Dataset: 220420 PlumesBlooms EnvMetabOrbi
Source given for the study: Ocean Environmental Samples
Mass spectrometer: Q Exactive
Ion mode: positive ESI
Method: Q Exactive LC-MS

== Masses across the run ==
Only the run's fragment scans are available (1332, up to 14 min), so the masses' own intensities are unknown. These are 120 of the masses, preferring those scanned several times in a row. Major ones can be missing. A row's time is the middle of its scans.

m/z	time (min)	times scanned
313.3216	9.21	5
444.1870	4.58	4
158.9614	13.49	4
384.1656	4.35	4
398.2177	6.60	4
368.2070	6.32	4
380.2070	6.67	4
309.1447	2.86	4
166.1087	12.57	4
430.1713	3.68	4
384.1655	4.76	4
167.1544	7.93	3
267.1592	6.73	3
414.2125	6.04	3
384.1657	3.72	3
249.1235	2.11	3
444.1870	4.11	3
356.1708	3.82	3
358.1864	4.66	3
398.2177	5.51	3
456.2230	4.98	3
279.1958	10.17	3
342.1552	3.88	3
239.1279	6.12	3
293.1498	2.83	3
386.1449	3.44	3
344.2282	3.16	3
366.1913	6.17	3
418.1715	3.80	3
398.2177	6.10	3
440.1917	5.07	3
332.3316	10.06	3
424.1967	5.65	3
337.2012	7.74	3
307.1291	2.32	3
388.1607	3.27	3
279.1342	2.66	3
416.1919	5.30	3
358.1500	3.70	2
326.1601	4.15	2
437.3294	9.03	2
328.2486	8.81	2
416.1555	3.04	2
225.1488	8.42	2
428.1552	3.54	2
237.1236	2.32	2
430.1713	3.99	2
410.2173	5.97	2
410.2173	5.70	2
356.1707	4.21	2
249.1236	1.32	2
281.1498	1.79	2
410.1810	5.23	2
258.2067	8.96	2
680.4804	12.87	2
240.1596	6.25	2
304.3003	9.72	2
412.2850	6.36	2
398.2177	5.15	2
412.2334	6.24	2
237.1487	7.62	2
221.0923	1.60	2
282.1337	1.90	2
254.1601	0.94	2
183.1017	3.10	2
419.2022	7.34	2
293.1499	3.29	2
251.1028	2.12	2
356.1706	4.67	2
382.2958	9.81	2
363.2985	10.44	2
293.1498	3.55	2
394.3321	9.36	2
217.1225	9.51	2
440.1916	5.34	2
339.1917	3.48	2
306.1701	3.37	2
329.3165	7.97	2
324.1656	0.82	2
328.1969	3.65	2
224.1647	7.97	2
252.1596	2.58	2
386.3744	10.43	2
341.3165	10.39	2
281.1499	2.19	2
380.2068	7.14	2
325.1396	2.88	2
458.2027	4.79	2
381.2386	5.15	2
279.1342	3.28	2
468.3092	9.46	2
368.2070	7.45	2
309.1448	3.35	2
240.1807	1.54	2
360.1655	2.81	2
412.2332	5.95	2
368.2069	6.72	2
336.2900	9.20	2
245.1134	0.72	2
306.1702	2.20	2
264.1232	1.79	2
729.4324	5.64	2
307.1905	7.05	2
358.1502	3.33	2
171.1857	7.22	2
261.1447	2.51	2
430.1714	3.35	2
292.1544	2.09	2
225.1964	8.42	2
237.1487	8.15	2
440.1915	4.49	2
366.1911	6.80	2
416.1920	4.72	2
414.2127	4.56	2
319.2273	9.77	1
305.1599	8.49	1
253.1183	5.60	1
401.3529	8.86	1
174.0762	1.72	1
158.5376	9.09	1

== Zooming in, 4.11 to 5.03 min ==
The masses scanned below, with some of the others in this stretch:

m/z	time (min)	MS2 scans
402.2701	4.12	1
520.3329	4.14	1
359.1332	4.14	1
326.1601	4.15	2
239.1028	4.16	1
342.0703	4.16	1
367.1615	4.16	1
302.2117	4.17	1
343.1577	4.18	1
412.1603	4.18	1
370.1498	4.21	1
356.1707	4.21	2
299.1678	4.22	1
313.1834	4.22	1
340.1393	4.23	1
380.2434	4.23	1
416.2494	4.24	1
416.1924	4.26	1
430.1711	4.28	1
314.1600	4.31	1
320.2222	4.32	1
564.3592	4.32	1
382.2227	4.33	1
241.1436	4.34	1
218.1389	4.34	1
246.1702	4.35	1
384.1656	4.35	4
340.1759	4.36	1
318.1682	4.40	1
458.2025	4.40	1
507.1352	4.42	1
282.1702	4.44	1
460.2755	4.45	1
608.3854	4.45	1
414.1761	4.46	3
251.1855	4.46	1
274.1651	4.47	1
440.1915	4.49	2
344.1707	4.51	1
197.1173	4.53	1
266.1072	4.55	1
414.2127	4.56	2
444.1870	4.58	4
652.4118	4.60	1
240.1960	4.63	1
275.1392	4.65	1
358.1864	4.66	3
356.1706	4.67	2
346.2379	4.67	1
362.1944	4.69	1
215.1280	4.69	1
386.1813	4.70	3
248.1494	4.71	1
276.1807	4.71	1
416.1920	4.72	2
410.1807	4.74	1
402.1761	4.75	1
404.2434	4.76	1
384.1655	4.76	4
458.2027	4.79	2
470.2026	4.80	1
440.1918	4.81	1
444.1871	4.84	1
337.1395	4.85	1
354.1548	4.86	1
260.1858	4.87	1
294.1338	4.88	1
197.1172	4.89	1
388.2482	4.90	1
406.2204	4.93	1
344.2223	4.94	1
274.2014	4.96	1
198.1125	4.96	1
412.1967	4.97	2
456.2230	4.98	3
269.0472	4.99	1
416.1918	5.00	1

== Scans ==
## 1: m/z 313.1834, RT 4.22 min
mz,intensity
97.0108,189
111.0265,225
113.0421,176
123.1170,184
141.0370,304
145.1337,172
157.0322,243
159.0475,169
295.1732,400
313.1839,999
Tentative composition C17H29O3S+. (p = 0.85).
Assigned peaks:
- 97.0108 = C5H5S+
- 111.0265 = C6H7S+
- 113.0421 = C6H9S+
- 123.1170 = C9H15+
- 141.0370 = C7H9OS+
- 157.0322 = C7H9O2S+
- 159.0475 = C7H11O2S+
- 295.1732 = C17H27O2S+
- 313.1839 = precursor

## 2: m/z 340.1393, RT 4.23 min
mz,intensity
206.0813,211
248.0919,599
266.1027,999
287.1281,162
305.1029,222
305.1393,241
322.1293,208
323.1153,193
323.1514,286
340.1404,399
Ion C16H22NO7+, likely [M+H]+ of C16H21NO7; structure open. (p = 0.76).
Assigned peaks:
- 206.0813 = C11H12NO3+
- 248.0919 = C13H14NO4+
- 266.1027 = C13H16NO5+
- 305.1029 = C16H17O6+
- 322.1293 = C16H20NO6+
- 340.1404 = precursor

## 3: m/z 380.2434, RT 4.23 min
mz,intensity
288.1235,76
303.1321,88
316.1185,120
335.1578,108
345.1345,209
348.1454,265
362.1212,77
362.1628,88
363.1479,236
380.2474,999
Likely calcium adduct ion: CaC16H37N4O2Na+. (p = 0.57)

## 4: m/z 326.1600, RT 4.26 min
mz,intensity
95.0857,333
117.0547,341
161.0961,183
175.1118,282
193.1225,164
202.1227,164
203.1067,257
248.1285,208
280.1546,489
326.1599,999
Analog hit: 3-Pyrrolidineacetic acid, 2-carboxy-4-[(1Z,3E,5R)-5-carboxy-1-methyl-1,3-hexadien-1-yl]-, (2S,3S,4S)- | CC(=CC=CC(C)C(=O)O)C1CNC(C(=O)O)C1CC(=O)O | [M+H]+ | delta +14.0157 | +CH2. Likely C16H23NO6, observed as [M+H]+. The scaffold is a hypothesis.
Assigned peaks:
- 95.0857 = C7H11+
- 161.0961 = C11H13O+
- 175.1118 = C12H15O+
- 193.1225 = C12H17O2+
- 202.1227 = C13H16NO+
- 203.1067 = C13H15O2+
- 248.1285 = C14H18NO3+
- 280.1546 = C15H22NO4+
- 326.1599 = precursor

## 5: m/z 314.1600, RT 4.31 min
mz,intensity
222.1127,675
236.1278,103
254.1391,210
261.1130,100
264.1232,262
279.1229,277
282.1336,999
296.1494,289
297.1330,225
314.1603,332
Composition C15H24NO6+; not identified further. (p = 1.00).
Assigned peaks:
- 222.1127 = C12H16NO3+
- 236.1278 = C13H18NO3+
- 254.1391 = C13H20NO4+
- 261.1130 = C15H17O4+
- 264.1232 = C14H18NO4+
- 279.1229 = C15H19O5+
- 282.1336 = C14H20NO5+
- 296.1494 = C15H22NO5+
- 297.1330 = C15H21O6+
- 314.1603 = precursor

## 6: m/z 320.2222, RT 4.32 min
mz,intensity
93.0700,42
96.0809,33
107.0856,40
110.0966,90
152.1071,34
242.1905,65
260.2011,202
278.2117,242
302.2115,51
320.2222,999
Composition C19H30NO3+; not identified further. (p = 1.00).
Assigned peaks:
- 93.0700 = C7H9+
- 96.0809 = C6H10N+
- 107.0856 = C8H11+
- 110.0966 = C7H12N+
- 152.1071 = C9H14NO+
- 242.1905 = C17H24N+
- 260.2011 = C17H26NO+
- 278.2117 = C17H28NO2+
- 302.2115 = C19H28NO2+
- 320.2222 = precursor

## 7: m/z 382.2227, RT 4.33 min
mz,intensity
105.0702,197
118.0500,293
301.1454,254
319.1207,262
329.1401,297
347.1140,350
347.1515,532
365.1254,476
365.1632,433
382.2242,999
Small ions: 118.0500 C4H8NO3+, 105.0702 C8H9+.

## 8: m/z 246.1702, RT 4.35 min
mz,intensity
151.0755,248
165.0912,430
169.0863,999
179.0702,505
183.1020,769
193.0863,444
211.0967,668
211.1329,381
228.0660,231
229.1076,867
Ion C12H24NO4+, likely [M+NH4]+ of C12H20O4; structure open. (p = 0.82).
Assigned peaks:
- 151.0755 = C9H11O2+
- 165.0912 = C10H13O2+
- 169.0863 = C9H13O3+
- 183.1020 = C10H15O3+
- 211.1329 = C12H19O3+

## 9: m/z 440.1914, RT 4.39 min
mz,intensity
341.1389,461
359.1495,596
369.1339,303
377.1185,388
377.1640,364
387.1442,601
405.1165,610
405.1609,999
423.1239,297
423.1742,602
Ion C21H30NO9+, likely [M+NH4]+ of C21H26O9; structure open. (p = 0.94).
Assigned peaks:
- 341.1389 = C20H21O5+
- 359.1495 = C20H23O6+
- 369.1339 = C21H21O6+
- 387.1442 = C21H23O7+

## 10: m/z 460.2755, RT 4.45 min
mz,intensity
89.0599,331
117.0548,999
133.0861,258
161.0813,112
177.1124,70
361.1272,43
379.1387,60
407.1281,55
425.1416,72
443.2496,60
Ion C19H42NO11+, likely [M+NH4]+ of C19H38O11; structure open. (p = 0.99). Likely class: Carboxylic acids and derivatives.
Ranked candidates for C19H38O11 [M+NH4]+:
- COC(=O)COCCOCCOCCOCCOCCOCCOCCOCCO: 0.23
- O=C(O)CCOCCOCCOCCOCCOCCOCCOCCOCCO: 0.07
- not listed: 0.70
Assigned peaks:
- 89.0599 = C4H9O2+
- 117.0548 = C5H9O3+
- 133.0861 = C6H13O3+
- 161.0813 = C7H13O4+
- 177.1124 = C8H17O4+
- 443.2496 = C19H39O11+

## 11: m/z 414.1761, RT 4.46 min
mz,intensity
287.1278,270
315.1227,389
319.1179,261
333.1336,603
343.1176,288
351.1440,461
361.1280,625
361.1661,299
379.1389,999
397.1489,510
Ion C19H28NO9+, likely [M+NH4]+ of C19H24O9; structure open. (p = 0.98).
Assigned peaks:
- 287.1278 = C17H19O4+
- 315.1227 = C18H19O5+
- 319.1179 = C17H19O6+
- 333.1336 = C18H21O6+
- 343.1176 = C19H19O6+
- 351.1440 = C18H23O7+
- 361.1280 = C19H21O7+
- 379.1389 = C19H23O8+
- 397.1489 = C19H25O9+

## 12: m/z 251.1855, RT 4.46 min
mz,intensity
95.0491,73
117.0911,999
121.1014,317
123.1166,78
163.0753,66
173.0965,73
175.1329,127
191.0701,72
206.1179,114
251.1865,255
Ion C12H27O5+, likely [M+H]+ of C12H26O5; structure open. (p = 0.96). Likely class: Organooxygen compounds.
Assigned peaks:
- 95.0491 = C6H7O+
- 117.0911 = C6H13O2+
- 121.1014 = C9H13+
- 123.1166 = C9H15+
- 175.1329 = C9H19O3+
- 251.1865 = precursor

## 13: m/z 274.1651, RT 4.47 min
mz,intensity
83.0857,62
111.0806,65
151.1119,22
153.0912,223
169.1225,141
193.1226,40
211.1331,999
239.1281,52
Composition C13H24NO5+; not identified further. (p = 1.00).
Assigned peaks:
- 83.0857 = C6H11+
- 111.0806 = C7H11O+
- 153.0912 = C9H13O2+
- 169.1225 = C10H17O2+
- 193.1226 = C12H17O2+
- 211.1331 = C12H19O3+
- 239.1281 = C13H19O4+

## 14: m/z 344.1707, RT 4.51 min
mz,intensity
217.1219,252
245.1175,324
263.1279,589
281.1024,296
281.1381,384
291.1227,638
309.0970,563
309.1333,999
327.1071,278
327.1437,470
Ion C16H26NO7+, likely [M+NH4]+ of C16H22O7; structure open. (p = 0.98).
Assigned peaks:
- 217.1219 = C14H17O2+
- 245.1175 = C15H17O3+
- 263.1279 = C15H19O4+
- 281.1024 = C14H17O6+
- 281.1381 = C15H21O5+
- 291.1227 = C16H19O5+
- 309.1333 = C16H21O6+
- 327.1437 = C16H23O7+

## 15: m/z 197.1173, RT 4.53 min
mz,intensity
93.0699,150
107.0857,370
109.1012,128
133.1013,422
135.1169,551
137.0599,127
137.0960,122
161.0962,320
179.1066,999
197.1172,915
Neutral formula C11H16O3 ([M+H]+); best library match Loliolide, SMILES CC1(C)CC(O)CC2(C)OC(=O)C=C12.
Assigned peaks:
- 93.0699 = C7H9+
- 107.0857 = C8H11+
- 109.1012 = C8H13+
- 133.1013 = C10H13+
- 135.1169 = C10H15+
- 137.0599 = C8H9O2+
- 137.0960 = C9H13O+
- 161.0962 = C11H13O+
- 179.1066 = C11H15O2+
- 197.1172 = precursor

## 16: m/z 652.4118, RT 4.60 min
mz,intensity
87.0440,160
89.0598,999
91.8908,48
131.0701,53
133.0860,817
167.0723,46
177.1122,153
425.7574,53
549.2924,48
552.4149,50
[M+NH4]+ of C28H58O15, probably HO-PEG14-OH, OCCOCCOCCOCCOCCOCCOCCOCCOCCOCCOCCOCCOCCOCCO. (p = 0.85). Likely class: Organooxygen compounds.
Ranked candidates for C28H58O15 [M+NH4]+:
- HO-PEG14-OH, OCCOCCOCCOCCOCCOCCOCCOCCOCCOCCOCCOCCOCCOCCO: 0.85
- not listed: 0.15
Assigned peaks:
- 87.0440 = C4H7O2+
- 89.0598 = C4H9O2+ from *CCOCCO
- 131.0701 = C6H11O3+
- 133.0860 = C6H13O3+ from *CCOCCOCCO
- 177.1122 = C8H17O4+ from *CCOCCOCCOCCO

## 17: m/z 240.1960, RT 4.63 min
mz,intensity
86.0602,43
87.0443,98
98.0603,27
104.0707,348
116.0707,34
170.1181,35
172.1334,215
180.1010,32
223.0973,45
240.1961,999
Ion C14H26NO2+, likely [M+H]+ of C14H25NO2; structure open. (p = 0.89).
Ranked candidates for C14H25NO2 [M+H]+:
- CC(C)=CCN(CC=C(C)C)CCCC(=O)O (in silico): 0.11
- not listed: 0.89
Assigned peaks:
- 86.0602 = C4H8NO+
- 87.0443 = C4H7O2+
- 98.0603 = C5H8NO+
- 104.0707 = C4H10NO2+
- 116.0707 = C5H10NO2+
- 170.1181 = C9H16NO2+
- 172.1334 = C9H18NO2+
- 240.1961 = precursor

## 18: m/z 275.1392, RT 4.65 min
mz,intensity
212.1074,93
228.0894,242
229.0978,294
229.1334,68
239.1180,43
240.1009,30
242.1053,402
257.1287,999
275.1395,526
Ion C15H19N2O3+, likely [M+H]+ of C15H18N2O3; structure open. (p = 0.94).
Assigned peaks:
- 212.1074 = C14H14NO+
- 228.0894 = C13H12N2O2+•
- 229.0978 = C13H13N2O2+
- 229.1334 = C14H17N2O+
- 239.1180 = C15H15N2O+
- 242.1053 = C14H14N2O2+•
- 257.1287 = C15H17N2O2+
- 275.1395 = precursor

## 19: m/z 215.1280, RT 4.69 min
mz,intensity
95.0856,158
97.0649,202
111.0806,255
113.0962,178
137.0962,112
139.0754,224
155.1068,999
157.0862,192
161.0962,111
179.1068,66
Composition C11H19O4+; not identified further. (p = 1.00). Likely class: Keto acids and derivatives.
Assigned peaks:
- 95.0856 = C7H11+
- 97.0649 = C6H9O+
- 111.0806 = C7H11O+
- 113.0962 = C7H13O+
- 137.0962 = C9H13O+
- 139.0754 = C8H11O2+
- 155.1068 = C9H15O2+
- 157.0862 = C8H13O3+
- 161.0962 = C11H13O+
- 179.1068 = C11H15O2+

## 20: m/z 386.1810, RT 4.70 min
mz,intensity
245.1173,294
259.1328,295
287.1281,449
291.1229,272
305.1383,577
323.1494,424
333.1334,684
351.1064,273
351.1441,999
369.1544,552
Ion C18H28NO8+, likely [M+NH4]+ of C18H24O8; structure open. (p = 0.97).
Assigned peaks:
- 245.1173 = C15H17O3+
- 259.1328 = C16H19O3+
- 287.1281 = C17H19O4+
- 291.1229 = C16H19O5+
- 305.1383 = C17H21O5+
- 323.1494 = C17H23O6+
- 333.1334 = C18H21O6+
- 351.1441 = C18H23O7+
- 369.1544 = C18H25O8+

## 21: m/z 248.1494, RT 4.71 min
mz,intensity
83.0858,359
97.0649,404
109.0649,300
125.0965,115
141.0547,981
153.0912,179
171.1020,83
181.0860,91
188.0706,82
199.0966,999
Ion C11H22NO5+, likely [M+NH4]+ of C11H18O5; structure open. (p = 0.99).
Assigned peaks:
- 83.0858 = C6H11+
- 97.0649 = C6H9O+
- 109.0649 = C7H9O+
- 125.0965 = C8H13O+
- 153.0912 = C9H13O2+
- 171.1020 = C9H15O3+
- 181.0860 = C10H13O3+
- 199.0966 = C10H15O4+

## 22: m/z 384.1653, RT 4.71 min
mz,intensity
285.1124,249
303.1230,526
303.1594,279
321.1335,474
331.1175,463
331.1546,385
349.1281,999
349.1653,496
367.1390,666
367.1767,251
Ion C18H26NO8+, likely [M+NH4]+ of C18H22O8; structure open. (p = 0.97).
Assigned peaks:
- 285.1124 = C17H17O4+
- 303.1230 = C17H19O5+
- 321.1335 = C17H21O6+
- 331.1175 = C18H19O6+
- 349.1281 = C18H21O7+
- 367.1390 = C18H23O8+

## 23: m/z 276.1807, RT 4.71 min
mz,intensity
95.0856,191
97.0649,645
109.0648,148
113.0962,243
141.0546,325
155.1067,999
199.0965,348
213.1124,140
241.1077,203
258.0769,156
Ion C13H26NO5+, likely [M+NH4]+ of C13H22O5; structure open. (p = 0.90).
Assigned peaks:
- 95.0856 = C7H11+
- 97.0649 = C6H9O+
- 109.0648 = C7H9O+
- 113.0962 = C7H13O+
- 141.0546 = C7H9O3+
- 155.1067 = C9H15O2+
- 199.0965 = C10H15O4+
- 213.1124 = C11H17O4+

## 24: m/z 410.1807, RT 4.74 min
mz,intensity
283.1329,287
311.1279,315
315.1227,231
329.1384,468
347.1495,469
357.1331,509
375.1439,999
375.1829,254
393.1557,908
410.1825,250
Ion C20H28NO8+, likely [M+NH4]+ of C20H24O8; structure open. (p = 0.95).
Assigned peaks:
- 283.1329 = C18H19O3+
- 311.1279 = C19H19O4+
- 315.1227 = C18H19O5+
- 329.1384 = C19H21O5+
- 347.1495 = C19H23O6+
- 357.1331 = C20H21O6+
- 375.1439 = C20H23O7+
- 393.1557 = C20H25O8+
- 410.1825 = precursor

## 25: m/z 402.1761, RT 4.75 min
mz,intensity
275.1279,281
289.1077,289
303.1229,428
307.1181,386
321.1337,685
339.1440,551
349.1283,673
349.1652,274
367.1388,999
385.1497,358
Composition C18H28NO9+; not identified further. (p = 1.00).
Assigned peaks:
- 275.1279 = C16H19O4+
- 289.1077 = C16H17O5+
- 303.1229 = C17H19O5+
- 307.1181 = C16H19O6+
- 321.1337 = C17H21O6+
- 339.1440 = C17H23O7+
- 349.1283 = C18H21O7+
- 367.1388 = C18H23O8+
- 385.1497 = C18H25O9+

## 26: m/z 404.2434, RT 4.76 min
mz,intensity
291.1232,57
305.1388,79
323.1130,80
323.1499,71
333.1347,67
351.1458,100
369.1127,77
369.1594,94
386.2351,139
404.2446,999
Unknown.

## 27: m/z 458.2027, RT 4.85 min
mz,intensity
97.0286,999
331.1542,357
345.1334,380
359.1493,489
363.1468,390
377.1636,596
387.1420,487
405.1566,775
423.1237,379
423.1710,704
Composition C21H32NO10+; not identified further. (p = 0.97).
Assigned peaks:
- 97.0286 = C5H5O2+
- 331.1542 = C19H23O5+
- 345.1334 = C19H21O6+
- 359.1493 = C20H23O6+

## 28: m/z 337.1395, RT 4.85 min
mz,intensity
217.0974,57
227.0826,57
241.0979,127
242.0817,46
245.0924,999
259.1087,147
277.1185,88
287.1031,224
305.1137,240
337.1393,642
Composition C16H21N2O6+; not identified further. (p = 0.94).
Assigned peaks:
- 217.0974 = C12H13N2O2+
- 227.0826 = C13H11N2O2+
- 241.0979 = C14H13N2O2+
- 242.0817 = C14H12NO3+
- 245.0924 = C13H13N2O3+
- 259.1087 = C14H15N2O3+
- 277.1185 = C14H17N2O4+
- 287.1031 = C15H15N2O4+
- 305.1137 = C15H17N2O5+
- 337.1393 = precursor

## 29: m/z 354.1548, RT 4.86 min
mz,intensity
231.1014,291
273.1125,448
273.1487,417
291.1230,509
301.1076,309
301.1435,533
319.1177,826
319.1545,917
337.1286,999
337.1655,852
Composition C17H24NO7+; not identified further. (p = 1.00).
Assigned peaks:
- 231.1014 = C14H15O3+
- 273.1125 = C16H17O4+
- 291.1230 = C16H19O5+
- 301.1076 = C17H17O5+
- 319.1177 = C17H19O6+
- 337.1286 = C17H21O7+

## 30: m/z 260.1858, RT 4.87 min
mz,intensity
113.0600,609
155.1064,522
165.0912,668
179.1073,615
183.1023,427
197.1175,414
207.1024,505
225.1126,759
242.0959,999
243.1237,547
Tentative composition C13H26NO4+. (p = 0.59).
Assigned peaks:
- 113.0600 = C6H9O2+
- 155.1064 = C9H15O2+
- 165.0912 = C10H13O2+
- 179.1073 = C11H15O2+
- 183.1023 = C10H15O3+
- 197.1175 = C11H17O3+

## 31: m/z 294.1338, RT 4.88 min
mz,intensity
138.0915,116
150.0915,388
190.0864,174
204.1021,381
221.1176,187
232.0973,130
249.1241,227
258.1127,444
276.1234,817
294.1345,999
Ion C15H20NO5+, likely [M+H]+ of C15H19NO5; structure open. (p = 0.80).
Assigned peaks:
- 138.0915 = C8H12NO+
- 150.0915 = C9H12NO+
- 190.0864 = C11H12NO2+
- 204.1021 = C12H14NO2+
- 221.1176 = C13H17O3+
- 232.0973 = C13H14NO3+
- 258.1127 = C15H16NO3+
- 276.1234 = C15H18NO4+
- 294.1345 = precursor

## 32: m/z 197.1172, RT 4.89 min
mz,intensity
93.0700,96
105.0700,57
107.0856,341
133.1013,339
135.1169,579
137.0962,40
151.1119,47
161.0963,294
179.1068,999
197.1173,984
[M+H]+ of Loliolide (C11H16O3); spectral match. CC1(C)CC(O)CC2(C)OC(=O)C=C12. (Organoheterocyclic compounds > Benzofurans).
Assigned peaks:
- 93.0700 = C7H9+
- 105.0700 = C8H9+
- 107.0856 = C8H11+
- 133.1013 = C10H13+
- 135.1169 = C10H15+
- 137.0962 = C9H13O+
- 151.1119 = C10H15O+
- 161.0963 = C11H13O+
- 179.1068 = C11H15O2+
- 197.1173 = precursor

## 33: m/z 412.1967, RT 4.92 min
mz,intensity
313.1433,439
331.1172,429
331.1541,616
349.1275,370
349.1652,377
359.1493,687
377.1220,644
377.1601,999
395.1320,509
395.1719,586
Ion C20H30NO8+, likely [M+NH4]+ of C20H26O8; structure open. (p = 0.96).
Assigned peaks:
- 313.1433 = C19H21O4+
- 331.1172 = C18H19O6+
- 331.1541 = C19H23O5+
- 349.1652 = C19H25O6+
- 359.1493 = C20H23O6+
- 377.1601 = C20H25O7+

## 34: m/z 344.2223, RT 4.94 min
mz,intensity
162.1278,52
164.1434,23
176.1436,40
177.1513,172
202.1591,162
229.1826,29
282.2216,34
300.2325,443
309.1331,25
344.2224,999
Ion C21H30NO3+, likely [M+H]+ of C21H29NO3; structure open. (p = 0.71).
Assigned peaks:
- 162.1278 = C11H16N+
- 164.1434 = C11H18N+
- 176.1436 = C12H18N+
- 177.1513 = C12H19N+•
- 202.1591 = C14H20N+
- 282.2216 = C20H28N+
- 300.2325 = C20H30NO+
- 344.2224 = precursor

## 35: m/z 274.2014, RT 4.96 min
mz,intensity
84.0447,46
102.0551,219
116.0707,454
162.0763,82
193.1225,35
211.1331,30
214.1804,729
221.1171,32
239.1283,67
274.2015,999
Ion C14H28NO4+, likely [M+H]+ of C14H27NO4; structure open. (p = 0.96). Likely class: Carboxylic acids and derivatives.
Ranked candidates for C14H27NO4 [M+H]+:
- 3-[2-carboxyethyl(octyl)amino]propanoic acid, CCCCCCCCN(CCC(=O)O)CCC(=O)O: 0.36
- 3-[2-carboxyethyl(2-ethylhexyl)amino]propanoic acid, CCCCC(CC)CN(CCC(=O)O)CCC(=O)O: 0.18
- not listed: 0.46
Assigned peaks:
- 84.0447 = C4H6NO+
- 102.0551 = C4H8NO2+
- 116.0707 = C5H10NO2+
- 162.0763 = C6H12NO4+
- 193.1225 = C12H17O2+
- 211.1331 = C12H19O3+
- 214.1804 = C12H24NO2+
- 274.2015 = precursor

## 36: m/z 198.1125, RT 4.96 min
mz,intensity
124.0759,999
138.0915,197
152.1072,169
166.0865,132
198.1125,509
Ion C10H16NO3+, likely [M+H]+ of C10H15NO3; structure open. (p = 0.73).
Assigned peaks:
- 124.0759 = C7H10NO+
- 138.0915 = C8H12NO+
- 152.1072 = C9H14NO+
- 166.0865 = C9H12NO2+
- 198.1125 = precursor

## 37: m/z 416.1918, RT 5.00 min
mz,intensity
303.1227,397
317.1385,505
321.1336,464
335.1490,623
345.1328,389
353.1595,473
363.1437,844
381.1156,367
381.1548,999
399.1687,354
Ion C19H30NO9+, likely [M+NH4]+ of C19H26O9; structure open. (p = 0.90).
Assigned peaks:
- 303.1227 = C17H19O5+
- 317.1385 = C18H21O5+
- 321.1336 = C17H21O6+
- 335.1490 = C18H23O6+
- 345.1328 = C19H21O6+
- 353.1595 = C18H25O7+
- 363.1437 = C19H23O7+
- 381.1548 = C19H25O8+

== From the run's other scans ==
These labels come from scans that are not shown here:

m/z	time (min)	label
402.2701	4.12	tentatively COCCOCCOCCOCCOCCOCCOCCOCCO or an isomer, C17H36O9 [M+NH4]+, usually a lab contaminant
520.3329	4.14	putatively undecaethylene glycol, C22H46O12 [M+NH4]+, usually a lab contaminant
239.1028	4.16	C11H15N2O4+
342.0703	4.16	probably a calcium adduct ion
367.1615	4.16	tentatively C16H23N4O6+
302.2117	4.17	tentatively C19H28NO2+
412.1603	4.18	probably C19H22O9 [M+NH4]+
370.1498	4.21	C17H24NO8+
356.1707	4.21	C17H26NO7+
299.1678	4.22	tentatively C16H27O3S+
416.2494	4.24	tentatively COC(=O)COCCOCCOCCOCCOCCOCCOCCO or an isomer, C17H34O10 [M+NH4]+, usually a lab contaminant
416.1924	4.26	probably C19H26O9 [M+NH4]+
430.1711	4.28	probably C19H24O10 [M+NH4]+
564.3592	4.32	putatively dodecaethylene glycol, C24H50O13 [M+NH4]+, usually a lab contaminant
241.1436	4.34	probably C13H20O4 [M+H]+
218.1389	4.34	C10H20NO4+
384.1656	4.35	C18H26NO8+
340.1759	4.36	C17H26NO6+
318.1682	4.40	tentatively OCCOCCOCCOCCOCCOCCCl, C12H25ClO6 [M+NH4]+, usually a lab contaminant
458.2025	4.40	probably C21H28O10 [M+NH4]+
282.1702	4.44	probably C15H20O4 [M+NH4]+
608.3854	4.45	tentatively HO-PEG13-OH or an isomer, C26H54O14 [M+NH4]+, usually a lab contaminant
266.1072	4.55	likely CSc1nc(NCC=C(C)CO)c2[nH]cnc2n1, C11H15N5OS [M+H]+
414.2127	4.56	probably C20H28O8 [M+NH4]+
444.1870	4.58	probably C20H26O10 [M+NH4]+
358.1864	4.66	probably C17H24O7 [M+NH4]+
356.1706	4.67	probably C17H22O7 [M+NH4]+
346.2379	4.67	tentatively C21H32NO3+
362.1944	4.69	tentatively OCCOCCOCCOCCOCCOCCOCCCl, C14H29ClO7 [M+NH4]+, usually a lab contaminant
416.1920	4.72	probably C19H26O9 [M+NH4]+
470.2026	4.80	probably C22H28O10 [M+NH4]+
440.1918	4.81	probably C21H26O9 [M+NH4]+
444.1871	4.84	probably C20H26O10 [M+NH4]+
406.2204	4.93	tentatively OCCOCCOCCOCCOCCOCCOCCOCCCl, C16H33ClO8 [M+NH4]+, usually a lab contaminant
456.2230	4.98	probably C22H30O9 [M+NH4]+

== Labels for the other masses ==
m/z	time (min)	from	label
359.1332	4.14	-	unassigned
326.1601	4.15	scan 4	probably C16H23NO6 [M+H]+
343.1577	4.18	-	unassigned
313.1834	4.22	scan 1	tentatively C17H29O3S+
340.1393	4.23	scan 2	probably C16H21NO7 [M+H]+
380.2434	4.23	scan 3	probably a calcium adduct ion
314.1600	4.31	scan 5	C15H24NO6+
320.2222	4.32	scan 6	C19H30NO3+
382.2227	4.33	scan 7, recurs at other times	unassigned (perhaps background, or a peak's tail)
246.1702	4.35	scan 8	probably C12H20O4 [M+NH4]+
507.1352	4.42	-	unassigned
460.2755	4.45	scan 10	probably C19H38O11 [M+NH4]+, in a PEG-type series, so probably a contaminant
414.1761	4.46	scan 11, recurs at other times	probably C19H24O9 [M+NH4]+ (perhaps background, or a peak's tail)
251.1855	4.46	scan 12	probably C12H26O5 [M+H]+
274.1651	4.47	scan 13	C13H24NO5+
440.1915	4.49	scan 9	probably C21H26O9 [M+NH4]+
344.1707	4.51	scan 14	probably C16H22O7 [M+NH4]+
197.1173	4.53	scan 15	putatively Loliolide, C11H16O3 [M+H]+
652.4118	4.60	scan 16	likely HO-PEG14-OH, C28H58O15 [M+NH4]+, usually a lab contaminant
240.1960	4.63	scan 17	probably C14H25NO2 [M+H]+
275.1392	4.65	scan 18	probably C15H18N2O3 [M+H]+
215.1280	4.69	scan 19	C11H19O4+
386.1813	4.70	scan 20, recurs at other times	probably C18H24O8 [M+NH4]+ (perhaps background, or a peak's tail)
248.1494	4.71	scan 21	probably C11H18O5 [M+NH4]+
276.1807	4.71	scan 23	probably C13H22O5 [M+NH4]+
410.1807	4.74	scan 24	probably C20H24O8 [M+NH4]+
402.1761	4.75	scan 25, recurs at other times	C18H28NO9+ (perhaps background, or a peak's tail)
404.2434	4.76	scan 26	unassigned
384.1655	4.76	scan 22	probably C18H22O8 [M+NH4]+
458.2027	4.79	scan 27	C21H32NO10+
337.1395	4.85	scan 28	C16H21N2O6+
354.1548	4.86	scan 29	C17H24NO7+
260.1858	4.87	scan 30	tentatively C13H26NO4+
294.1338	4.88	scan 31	probably C15H19NO5 [M+H]+
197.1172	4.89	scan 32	putatively Loliolide, C11H16O3 [M+H]+
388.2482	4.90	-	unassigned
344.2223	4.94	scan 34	probably C21H29NO3 [M+H]+
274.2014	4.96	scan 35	probably C14H27NO4 [M+H]+
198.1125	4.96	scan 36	probably C10H15NO3 [M+H]+
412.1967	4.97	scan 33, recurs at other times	probably C20H26O8 [M+NH4]+ (perhaps background, or a peak's tail)
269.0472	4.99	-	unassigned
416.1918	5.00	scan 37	probably C19H26O9 [M+NH4]+